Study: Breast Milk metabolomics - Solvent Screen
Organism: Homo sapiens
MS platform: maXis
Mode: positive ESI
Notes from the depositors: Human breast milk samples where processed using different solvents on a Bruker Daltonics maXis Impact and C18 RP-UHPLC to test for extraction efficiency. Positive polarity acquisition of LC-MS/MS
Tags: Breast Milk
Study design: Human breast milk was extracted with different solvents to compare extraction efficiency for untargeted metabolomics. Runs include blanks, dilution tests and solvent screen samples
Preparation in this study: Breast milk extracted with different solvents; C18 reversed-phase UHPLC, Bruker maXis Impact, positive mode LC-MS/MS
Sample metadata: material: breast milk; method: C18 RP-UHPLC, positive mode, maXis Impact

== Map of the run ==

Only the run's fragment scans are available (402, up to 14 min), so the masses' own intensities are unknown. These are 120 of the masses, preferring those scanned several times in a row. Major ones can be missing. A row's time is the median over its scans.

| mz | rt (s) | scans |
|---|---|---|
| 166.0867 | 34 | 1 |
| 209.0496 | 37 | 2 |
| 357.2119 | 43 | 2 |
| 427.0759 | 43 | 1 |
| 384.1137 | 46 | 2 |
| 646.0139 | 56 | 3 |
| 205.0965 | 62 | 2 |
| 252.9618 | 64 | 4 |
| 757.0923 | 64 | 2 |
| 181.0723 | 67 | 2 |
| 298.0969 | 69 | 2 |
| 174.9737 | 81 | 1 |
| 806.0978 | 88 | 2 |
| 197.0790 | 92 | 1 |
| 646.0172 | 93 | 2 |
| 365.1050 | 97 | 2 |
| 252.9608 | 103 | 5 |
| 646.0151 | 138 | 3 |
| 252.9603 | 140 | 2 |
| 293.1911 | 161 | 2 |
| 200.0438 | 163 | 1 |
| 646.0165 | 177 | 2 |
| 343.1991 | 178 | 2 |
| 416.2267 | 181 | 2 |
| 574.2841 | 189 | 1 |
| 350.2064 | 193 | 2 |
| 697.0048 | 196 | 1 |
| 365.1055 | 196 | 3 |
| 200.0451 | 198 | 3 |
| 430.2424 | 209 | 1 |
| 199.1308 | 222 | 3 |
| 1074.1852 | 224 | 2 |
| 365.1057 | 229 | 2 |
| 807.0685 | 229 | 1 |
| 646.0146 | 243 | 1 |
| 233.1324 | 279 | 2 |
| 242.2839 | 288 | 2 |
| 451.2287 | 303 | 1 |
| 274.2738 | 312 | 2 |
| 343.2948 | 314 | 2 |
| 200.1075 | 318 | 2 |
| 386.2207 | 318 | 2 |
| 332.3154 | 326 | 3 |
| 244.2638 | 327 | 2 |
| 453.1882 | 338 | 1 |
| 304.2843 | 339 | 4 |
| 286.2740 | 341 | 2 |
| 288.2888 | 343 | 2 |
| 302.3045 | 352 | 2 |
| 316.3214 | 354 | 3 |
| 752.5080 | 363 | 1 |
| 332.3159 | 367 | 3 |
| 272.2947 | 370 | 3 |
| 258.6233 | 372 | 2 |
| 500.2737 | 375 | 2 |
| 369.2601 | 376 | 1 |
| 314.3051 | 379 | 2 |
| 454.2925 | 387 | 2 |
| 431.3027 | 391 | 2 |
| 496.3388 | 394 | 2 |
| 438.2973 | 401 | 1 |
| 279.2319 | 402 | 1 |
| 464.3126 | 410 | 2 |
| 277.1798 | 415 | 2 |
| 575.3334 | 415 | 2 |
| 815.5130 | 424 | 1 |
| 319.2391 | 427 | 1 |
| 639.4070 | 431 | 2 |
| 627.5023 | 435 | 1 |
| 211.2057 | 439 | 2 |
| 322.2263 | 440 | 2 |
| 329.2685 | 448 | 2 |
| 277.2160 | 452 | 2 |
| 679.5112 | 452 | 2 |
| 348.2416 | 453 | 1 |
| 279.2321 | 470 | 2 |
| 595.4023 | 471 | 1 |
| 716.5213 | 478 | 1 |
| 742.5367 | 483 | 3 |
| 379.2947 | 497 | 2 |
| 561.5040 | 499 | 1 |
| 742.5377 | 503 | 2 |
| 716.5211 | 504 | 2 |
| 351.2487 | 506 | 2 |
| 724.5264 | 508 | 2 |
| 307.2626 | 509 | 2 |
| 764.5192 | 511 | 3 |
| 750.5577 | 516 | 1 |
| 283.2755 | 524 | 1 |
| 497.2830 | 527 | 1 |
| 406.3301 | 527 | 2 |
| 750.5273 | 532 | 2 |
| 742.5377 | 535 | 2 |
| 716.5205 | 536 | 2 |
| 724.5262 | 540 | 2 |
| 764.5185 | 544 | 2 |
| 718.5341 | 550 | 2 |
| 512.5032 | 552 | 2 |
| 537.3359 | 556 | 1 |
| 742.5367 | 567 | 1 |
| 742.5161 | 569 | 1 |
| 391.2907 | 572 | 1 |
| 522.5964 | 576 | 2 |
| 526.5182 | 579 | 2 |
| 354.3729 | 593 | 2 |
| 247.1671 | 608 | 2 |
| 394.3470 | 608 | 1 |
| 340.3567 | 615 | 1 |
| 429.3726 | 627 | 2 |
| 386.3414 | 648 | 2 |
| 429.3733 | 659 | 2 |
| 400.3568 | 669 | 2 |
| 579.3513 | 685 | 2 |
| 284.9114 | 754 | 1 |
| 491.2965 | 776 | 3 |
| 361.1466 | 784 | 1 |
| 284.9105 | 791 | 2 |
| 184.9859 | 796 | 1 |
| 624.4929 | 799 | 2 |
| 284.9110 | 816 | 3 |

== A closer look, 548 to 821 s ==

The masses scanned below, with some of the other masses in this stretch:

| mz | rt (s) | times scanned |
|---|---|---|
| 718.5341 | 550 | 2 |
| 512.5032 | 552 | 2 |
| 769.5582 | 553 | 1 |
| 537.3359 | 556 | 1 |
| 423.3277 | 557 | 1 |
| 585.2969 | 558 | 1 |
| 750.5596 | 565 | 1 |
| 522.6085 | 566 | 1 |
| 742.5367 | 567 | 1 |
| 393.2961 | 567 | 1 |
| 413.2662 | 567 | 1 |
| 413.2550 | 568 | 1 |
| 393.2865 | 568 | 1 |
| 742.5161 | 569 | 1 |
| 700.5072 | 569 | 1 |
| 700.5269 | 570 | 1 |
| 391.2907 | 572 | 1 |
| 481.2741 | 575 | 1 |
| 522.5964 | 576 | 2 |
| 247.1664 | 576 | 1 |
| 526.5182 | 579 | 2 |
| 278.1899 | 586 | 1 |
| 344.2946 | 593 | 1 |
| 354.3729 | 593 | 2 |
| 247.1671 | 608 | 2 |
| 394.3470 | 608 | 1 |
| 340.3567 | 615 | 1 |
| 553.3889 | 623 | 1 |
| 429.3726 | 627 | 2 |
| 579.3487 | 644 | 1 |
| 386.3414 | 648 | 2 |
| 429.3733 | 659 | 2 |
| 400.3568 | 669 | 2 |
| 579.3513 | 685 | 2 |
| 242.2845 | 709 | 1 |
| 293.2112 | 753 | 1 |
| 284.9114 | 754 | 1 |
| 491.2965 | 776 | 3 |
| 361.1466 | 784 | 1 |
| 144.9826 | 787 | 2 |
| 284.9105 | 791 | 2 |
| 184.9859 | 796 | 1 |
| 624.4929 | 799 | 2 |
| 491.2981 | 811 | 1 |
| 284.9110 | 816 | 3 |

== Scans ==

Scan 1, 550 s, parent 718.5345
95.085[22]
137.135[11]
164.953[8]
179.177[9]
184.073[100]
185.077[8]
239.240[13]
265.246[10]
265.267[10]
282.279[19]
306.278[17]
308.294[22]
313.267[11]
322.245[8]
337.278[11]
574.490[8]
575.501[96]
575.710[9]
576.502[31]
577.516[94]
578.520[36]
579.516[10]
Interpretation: Composition C39H77NO8P+; not identified further. (p = 0.99). Class: Glycerophospholipids.
Peaks: 577.516: C37H69O4+ | 575.501: C37H67O4+ | 574.490: C33H69NO4P+ | 308.294: C20H38NO+ | 306.278: C20H36NO+ | 282.279: C18H36NO+ | 184.073: C5H15NO4P+ | 95.085: C7H11+

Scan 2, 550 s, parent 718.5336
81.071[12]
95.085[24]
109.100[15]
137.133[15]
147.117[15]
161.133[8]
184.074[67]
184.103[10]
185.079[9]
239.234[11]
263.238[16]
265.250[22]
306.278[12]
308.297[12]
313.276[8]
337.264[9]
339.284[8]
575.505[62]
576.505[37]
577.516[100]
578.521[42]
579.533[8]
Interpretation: Composition C39H77NO8P+; not identified further. (p = 0.99).
Peaks: 579.533: C37H71O4+ | 577.516: C37H69O4+ | 575.505: C37H67O4+ | 308.297: C20H38NO+ | 306.278: C20H36NO+ | 265.250: C18H33O+ | 263.238: C18H31O+ | 239.234: C16H31O+ | 161.133: C12H17+ | 147.117: C11H15+ | 137.133: C10H17+ | 109.100: C8H13+ | 95.085: C7H11+ | 81.071: C6H9+

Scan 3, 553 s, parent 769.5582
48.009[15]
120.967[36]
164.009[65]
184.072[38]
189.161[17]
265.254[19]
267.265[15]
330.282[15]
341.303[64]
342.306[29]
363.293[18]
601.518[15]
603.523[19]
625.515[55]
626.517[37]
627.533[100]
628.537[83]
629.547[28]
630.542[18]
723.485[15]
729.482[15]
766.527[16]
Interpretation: Mass differences fit C2H8NO4P to 628.537.

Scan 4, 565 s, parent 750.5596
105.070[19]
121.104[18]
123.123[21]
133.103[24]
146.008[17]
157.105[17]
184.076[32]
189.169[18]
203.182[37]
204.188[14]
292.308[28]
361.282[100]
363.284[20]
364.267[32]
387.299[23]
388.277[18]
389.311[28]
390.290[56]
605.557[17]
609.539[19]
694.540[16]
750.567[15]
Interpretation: Mass differences fit C2H8NO4P to 609.539. Fragments with one fitting formula: 105.070 C8H9+.

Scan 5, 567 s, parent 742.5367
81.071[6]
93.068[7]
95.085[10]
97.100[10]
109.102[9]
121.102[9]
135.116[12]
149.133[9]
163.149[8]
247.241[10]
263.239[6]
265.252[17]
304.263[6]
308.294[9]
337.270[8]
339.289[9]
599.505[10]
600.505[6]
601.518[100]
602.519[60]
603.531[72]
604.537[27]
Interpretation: Composition C41H77NO8P+; not identified further. (p = 0.99).
Peaks: 601.518: C39H69O4+ | 600.505: C35H71NO4P+ | 599.505: C39H67O4+ | 339.289: C21H39O3+ | 337.270: C21H37O3+ | 308.294: C20H38NO+ | 304.263: C20H34NO+ | 265.252: C18H33O+ | 263.239: C18H31O+ | 247.241: C18H31+ | 163.149: C12H19+ | 149.133: C11H17+ | 135.116: C10H15+ | 121.102: C9H13+ | 109.102: C8H13+ | 97.100: C7H13+ | 95.085: C7H11+ | 81.071: C6H9+

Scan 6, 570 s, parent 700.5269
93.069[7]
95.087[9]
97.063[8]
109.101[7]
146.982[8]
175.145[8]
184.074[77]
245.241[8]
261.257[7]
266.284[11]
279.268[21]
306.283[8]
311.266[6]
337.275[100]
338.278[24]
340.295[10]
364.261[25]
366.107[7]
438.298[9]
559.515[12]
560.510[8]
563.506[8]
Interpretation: Composition C39H75NO7P+; not identified further. (p = 0.98). Class: Glycerophospholipids.
Peaks: 563.506: C36H67O4+ | 438.298: C21H45NO6P+ | 337.275: C21H37O3+ | 279.268: C19H35O+ | 266.284: C18H36N+ | 261.257: C19H33+ | 109.101: C8H13+ | 97.063: C6H9O+ | 95.087: C7H11+ | 93.069: C7H9+

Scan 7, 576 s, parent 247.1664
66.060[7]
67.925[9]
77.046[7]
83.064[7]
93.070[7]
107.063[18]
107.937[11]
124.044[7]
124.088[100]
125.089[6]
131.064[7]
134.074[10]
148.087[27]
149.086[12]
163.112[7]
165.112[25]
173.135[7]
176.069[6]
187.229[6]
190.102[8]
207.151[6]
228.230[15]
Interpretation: Composition C12H19N6+; not identified further. (p = 0.94).
Peaks: 165.112: C8H13N4+ | 148.087: C8H10N3+ | 124.088: C6H10N3+ | 93.070: C7H9+

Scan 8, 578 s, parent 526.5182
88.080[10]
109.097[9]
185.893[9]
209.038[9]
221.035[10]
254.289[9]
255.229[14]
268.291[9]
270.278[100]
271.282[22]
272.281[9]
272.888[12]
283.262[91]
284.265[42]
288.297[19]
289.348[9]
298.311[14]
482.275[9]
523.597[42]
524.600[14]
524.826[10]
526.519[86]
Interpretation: Tentative composition C33H68NO3+. (p = 0.55).
Peaks: 526.519: precursor | 298.311: C19H40NO+ | 283.262: C18H35O2+ | 270.278: C17H36NO+

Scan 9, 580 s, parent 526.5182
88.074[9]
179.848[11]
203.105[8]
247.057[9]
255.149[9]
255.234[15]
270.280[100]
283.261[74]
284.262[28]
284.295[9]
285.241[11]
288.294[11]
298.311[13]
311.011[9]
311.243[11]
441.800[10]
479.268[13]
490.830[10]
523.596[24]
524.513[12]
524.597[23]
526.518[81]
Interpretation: Tentative composition C33H68NO3+. (p = 0.55).
Peaks: 526.518: precursor | 298.311: C19H40NO+ | 285.241: C17H33O3+ | 284.295: C18H38NO+ | 283.261: C18H35O2+ | 270.280: C17H36NO+

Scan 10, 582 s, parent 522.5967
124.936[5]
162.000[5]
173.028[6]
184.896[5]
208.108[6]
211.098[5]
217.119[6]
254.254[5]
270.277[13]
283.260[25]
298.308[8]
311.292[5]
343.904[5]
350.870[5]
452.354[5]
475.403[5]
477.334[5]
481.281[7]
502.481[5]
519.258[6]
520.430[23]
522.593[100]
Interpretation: Tentative composition C36H76N+.

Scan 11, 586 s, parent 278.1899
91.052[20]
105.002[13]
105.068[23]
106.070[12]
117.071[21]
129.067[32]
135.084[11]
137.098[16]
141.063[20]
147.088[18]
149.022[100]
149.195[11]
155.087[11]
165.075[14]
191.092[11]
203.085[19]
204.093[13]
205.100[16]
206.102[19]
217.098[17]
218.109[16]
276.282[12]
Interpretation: Tentative composition C20H24N+. Much of the strong signal is not assigned to this ion.

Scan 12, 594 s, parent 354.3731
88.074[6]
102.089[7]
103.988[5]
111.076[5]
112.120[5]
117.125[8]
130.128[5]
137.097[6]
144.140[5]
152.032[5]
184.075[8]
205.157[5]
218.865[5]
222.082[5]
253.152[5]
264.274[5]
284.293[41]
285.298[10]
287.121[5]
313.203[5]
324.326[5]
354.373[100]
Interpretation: Ion C23H48NO+, likely [M+H]+ of C23H47NO; structure open.

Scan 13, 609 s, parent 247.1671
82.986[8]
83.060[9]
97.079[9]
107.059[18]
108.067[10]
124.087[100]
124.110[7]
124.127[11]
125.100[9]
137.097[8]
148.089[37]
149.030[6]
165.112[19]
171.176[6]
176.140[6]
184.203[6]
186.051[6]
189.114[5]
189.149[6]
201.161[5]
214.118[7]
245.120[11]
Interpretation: The ion at 124.087 would be the monomer if this is a proton-bound dimer. Ranked ion formulas (unconfirmed): C11H23N2O4+ 0.26; C16H23O2+ 0.13.

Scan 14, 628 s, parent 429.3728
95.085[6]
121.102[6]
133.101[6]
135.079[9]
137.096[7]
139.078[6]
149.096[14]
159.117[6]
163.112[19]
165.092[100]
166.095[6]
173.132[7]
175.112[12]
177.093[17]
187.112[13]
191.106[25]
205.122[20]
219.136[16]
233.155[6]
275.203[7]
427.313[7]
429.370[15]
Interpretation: Composition C29H49O2+; not identified further. (p = 0.99). Class: Prenol lipids.
Ranked candidates: Cc1c(C)c2c(c(C)c1O)C=CC(C)(CCCC(C)CCCC(C)CCCC(C)C)O2 as [M+H]+ (0.12) | Tocopherylquinone, CC1=C(C)C(=O)C(CCC(C)(O)CCCC(C)CCCC(C)CCCC(C)C)=C(C)C1=O as [M+H-H2O]+ (0.09) | Cc1c(C)c2c(c(C)c1O)CCC(C)(CCCC(C)CCCC(C)CCCC(C)(C)O)O2 as [M+H-H2O]+ (0.04) | 13-hydroxy-alpha-tocopherol, Cc1c(C)c2c(c(C)c1O)CCC(C)(CCCC(C)CCCC(C)CCCC(C)CO)O2 as [M+H-H2O]+ (0.03) | not listed (0.72)
Peaks: 429.370: precursor | 275.203: C18H27O2+ | 233.155: C15H21O2+ | 219.136: C14H19O2+ | 205.122: C13H17O2+ | 191.106: C12H15O2+ | 187.112: C13H15O+ | 175.112: C12H15O+ | 173.132: C13H17+ | 165.092: C10H13O2+ | 163.112: C11H15O+ | 159.117: C12H15+ | 149.096: C10H13O+ | 137.096: C9H13O+ | 135.079: C9H11O+ | 133.101: C10H13+ | 121.102: C9H13+ | 95.085: C7H11+

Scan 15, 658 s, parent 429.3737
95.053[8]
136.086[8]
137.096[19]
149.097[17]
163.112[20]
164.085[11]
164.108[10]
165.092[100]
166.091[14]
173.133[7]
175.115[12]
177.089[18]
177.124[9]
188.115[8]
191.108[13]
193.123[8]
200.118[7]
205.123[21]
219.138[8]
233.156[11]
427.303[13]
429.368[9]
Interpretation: Composition C29H49O2+; not identified further. (p = 0.93).
Peaks: 429.368: precursor | 219.138: C14H19O2+ | 205.123: C13H17O2+ | 193.123: C12H17O2+ | 191.108: C12H15O2+ | 177.089: C11H13O2+ | 173.133: C13H17+ | 165.092: C10H13O2+ | 163.112: C11H15O+ | 149.097: C10H13O+ | 137.096: C9H13O+

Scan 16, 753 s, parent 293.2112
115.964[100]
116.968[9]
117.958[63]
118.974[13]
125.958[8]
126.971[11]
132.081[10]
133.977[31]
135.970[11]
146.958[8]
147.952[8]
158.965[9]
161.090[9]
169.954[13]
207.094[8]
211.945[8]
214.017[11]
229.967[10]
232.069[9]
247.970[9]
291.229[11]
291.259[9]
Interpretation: No annotation.

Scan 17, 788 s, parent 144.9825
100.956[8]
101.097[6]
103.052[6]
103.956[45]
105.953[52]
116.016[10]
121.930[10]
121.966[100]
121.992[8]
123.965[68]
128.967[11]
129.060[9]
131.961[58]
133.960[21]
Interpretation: Reads as inorganic or metal-containing ion. (p = 0.80)

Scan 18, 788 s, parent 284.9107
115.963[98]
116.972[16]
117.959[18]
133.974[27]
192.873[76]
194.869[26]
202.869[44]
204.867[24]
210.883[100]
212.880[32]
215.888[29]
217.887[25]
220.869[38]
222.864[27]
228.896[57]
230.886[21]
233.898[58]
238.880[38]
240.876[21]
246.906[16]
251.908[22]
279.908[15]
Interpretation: Reads as inorganic or metal-containing ion. (p = 0.80)

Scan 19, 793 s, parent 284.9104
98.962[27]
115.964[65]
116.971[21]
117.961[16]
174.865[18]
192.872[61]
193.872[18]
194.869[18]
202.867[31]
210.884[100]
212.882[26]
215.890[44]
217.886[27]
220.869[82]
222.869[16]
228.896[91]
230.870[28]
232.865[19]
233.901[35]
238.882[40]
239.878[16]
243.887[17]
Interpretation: Reads as inorganic or metal-containing ion. (p = 0.80)

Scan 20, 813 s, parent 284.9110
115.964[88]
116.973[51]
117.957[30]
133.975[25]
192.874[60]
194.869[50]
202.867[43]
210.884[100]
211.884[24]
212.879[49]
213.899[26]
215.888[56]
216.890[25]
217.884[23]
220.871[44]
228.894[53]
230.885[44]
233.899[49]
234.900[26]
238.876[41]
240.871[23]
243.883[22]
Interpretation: Reads as inorganic or metal-containing ion. (p = 0.80)

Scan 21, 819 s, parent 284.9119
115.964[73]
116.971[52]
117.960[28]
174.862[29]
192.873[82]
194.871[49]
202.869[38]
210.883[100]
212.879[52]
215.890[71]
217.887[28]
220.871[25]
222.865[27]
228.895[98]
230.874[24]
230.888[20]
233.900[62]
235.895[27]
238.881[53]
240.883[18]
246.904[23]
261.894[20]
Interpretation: Reads as inorganic or metal-containing ion. (p = 0.80)

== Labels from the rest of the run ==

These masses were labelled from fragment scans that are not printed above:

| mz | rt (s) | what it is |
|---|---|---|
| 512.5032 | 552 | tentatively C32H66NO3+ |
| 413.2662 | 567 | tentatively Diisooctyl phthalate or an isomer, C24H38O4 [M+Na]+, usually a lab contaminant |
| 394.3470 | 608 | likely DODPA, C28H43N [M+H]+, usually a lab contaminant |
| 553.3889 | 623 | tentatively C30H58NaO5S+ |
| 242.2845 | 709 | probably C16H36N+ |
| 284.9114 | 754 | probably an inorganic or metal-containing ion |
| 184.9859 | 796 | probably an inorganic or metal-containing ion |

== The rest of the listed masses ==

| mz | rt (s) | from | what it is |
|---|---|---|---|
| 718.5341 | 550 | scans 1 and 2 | C39H77NO8P+ |
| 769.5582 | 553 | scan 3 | no label |
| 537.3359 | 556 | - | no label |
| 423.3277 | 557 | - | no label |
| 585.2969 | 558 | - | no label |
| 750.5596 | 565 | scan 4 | no label |
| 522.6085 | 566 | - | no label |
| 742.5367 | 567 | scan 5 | C41H77NO8P+ |
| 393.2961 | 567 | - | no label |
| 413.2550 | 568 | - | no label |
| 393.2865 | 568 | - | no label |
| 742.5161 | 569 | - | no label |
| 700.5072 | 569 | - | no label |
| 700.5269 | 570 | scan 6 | C39H75NO7P+ |
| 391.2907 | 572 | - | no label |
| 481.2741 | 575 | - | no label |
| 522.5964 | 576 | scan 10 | tentatively C36H76N+ |
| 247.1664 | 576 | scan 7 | C12H19N6+ |
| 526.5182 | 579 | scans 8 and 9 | tentatively C33H68NO3+ |
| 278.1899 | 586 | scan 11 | tentatively C20H24N+ (the spectrum may be mixed) |
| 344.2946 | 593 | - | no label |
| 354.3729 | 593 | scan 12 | probably C23H47NO [M+H]+ |
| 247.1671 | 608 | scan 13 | no label |
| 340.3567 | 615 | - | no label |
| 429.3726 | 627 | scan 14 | C29H49O2+ |
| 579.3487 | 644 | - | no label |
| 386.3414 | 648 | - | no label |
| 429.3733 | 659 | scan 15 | C29H49O2+ |
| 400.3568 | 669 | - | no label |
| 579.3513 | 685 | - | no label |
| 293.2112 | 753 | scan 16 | no label |
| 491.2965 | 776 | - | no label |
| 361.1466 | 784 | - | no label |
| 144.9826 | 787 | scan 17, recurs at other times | probably an inorganic or metal-containing ion (perhaps background, or a peak's tail) |
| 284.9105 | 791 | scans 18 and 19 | probably an inorganic or metal-containing ion |
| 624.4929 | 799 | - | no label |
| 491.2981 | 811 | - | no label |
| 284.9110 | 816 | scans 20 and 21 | probably an inorganic or metal-containing ion |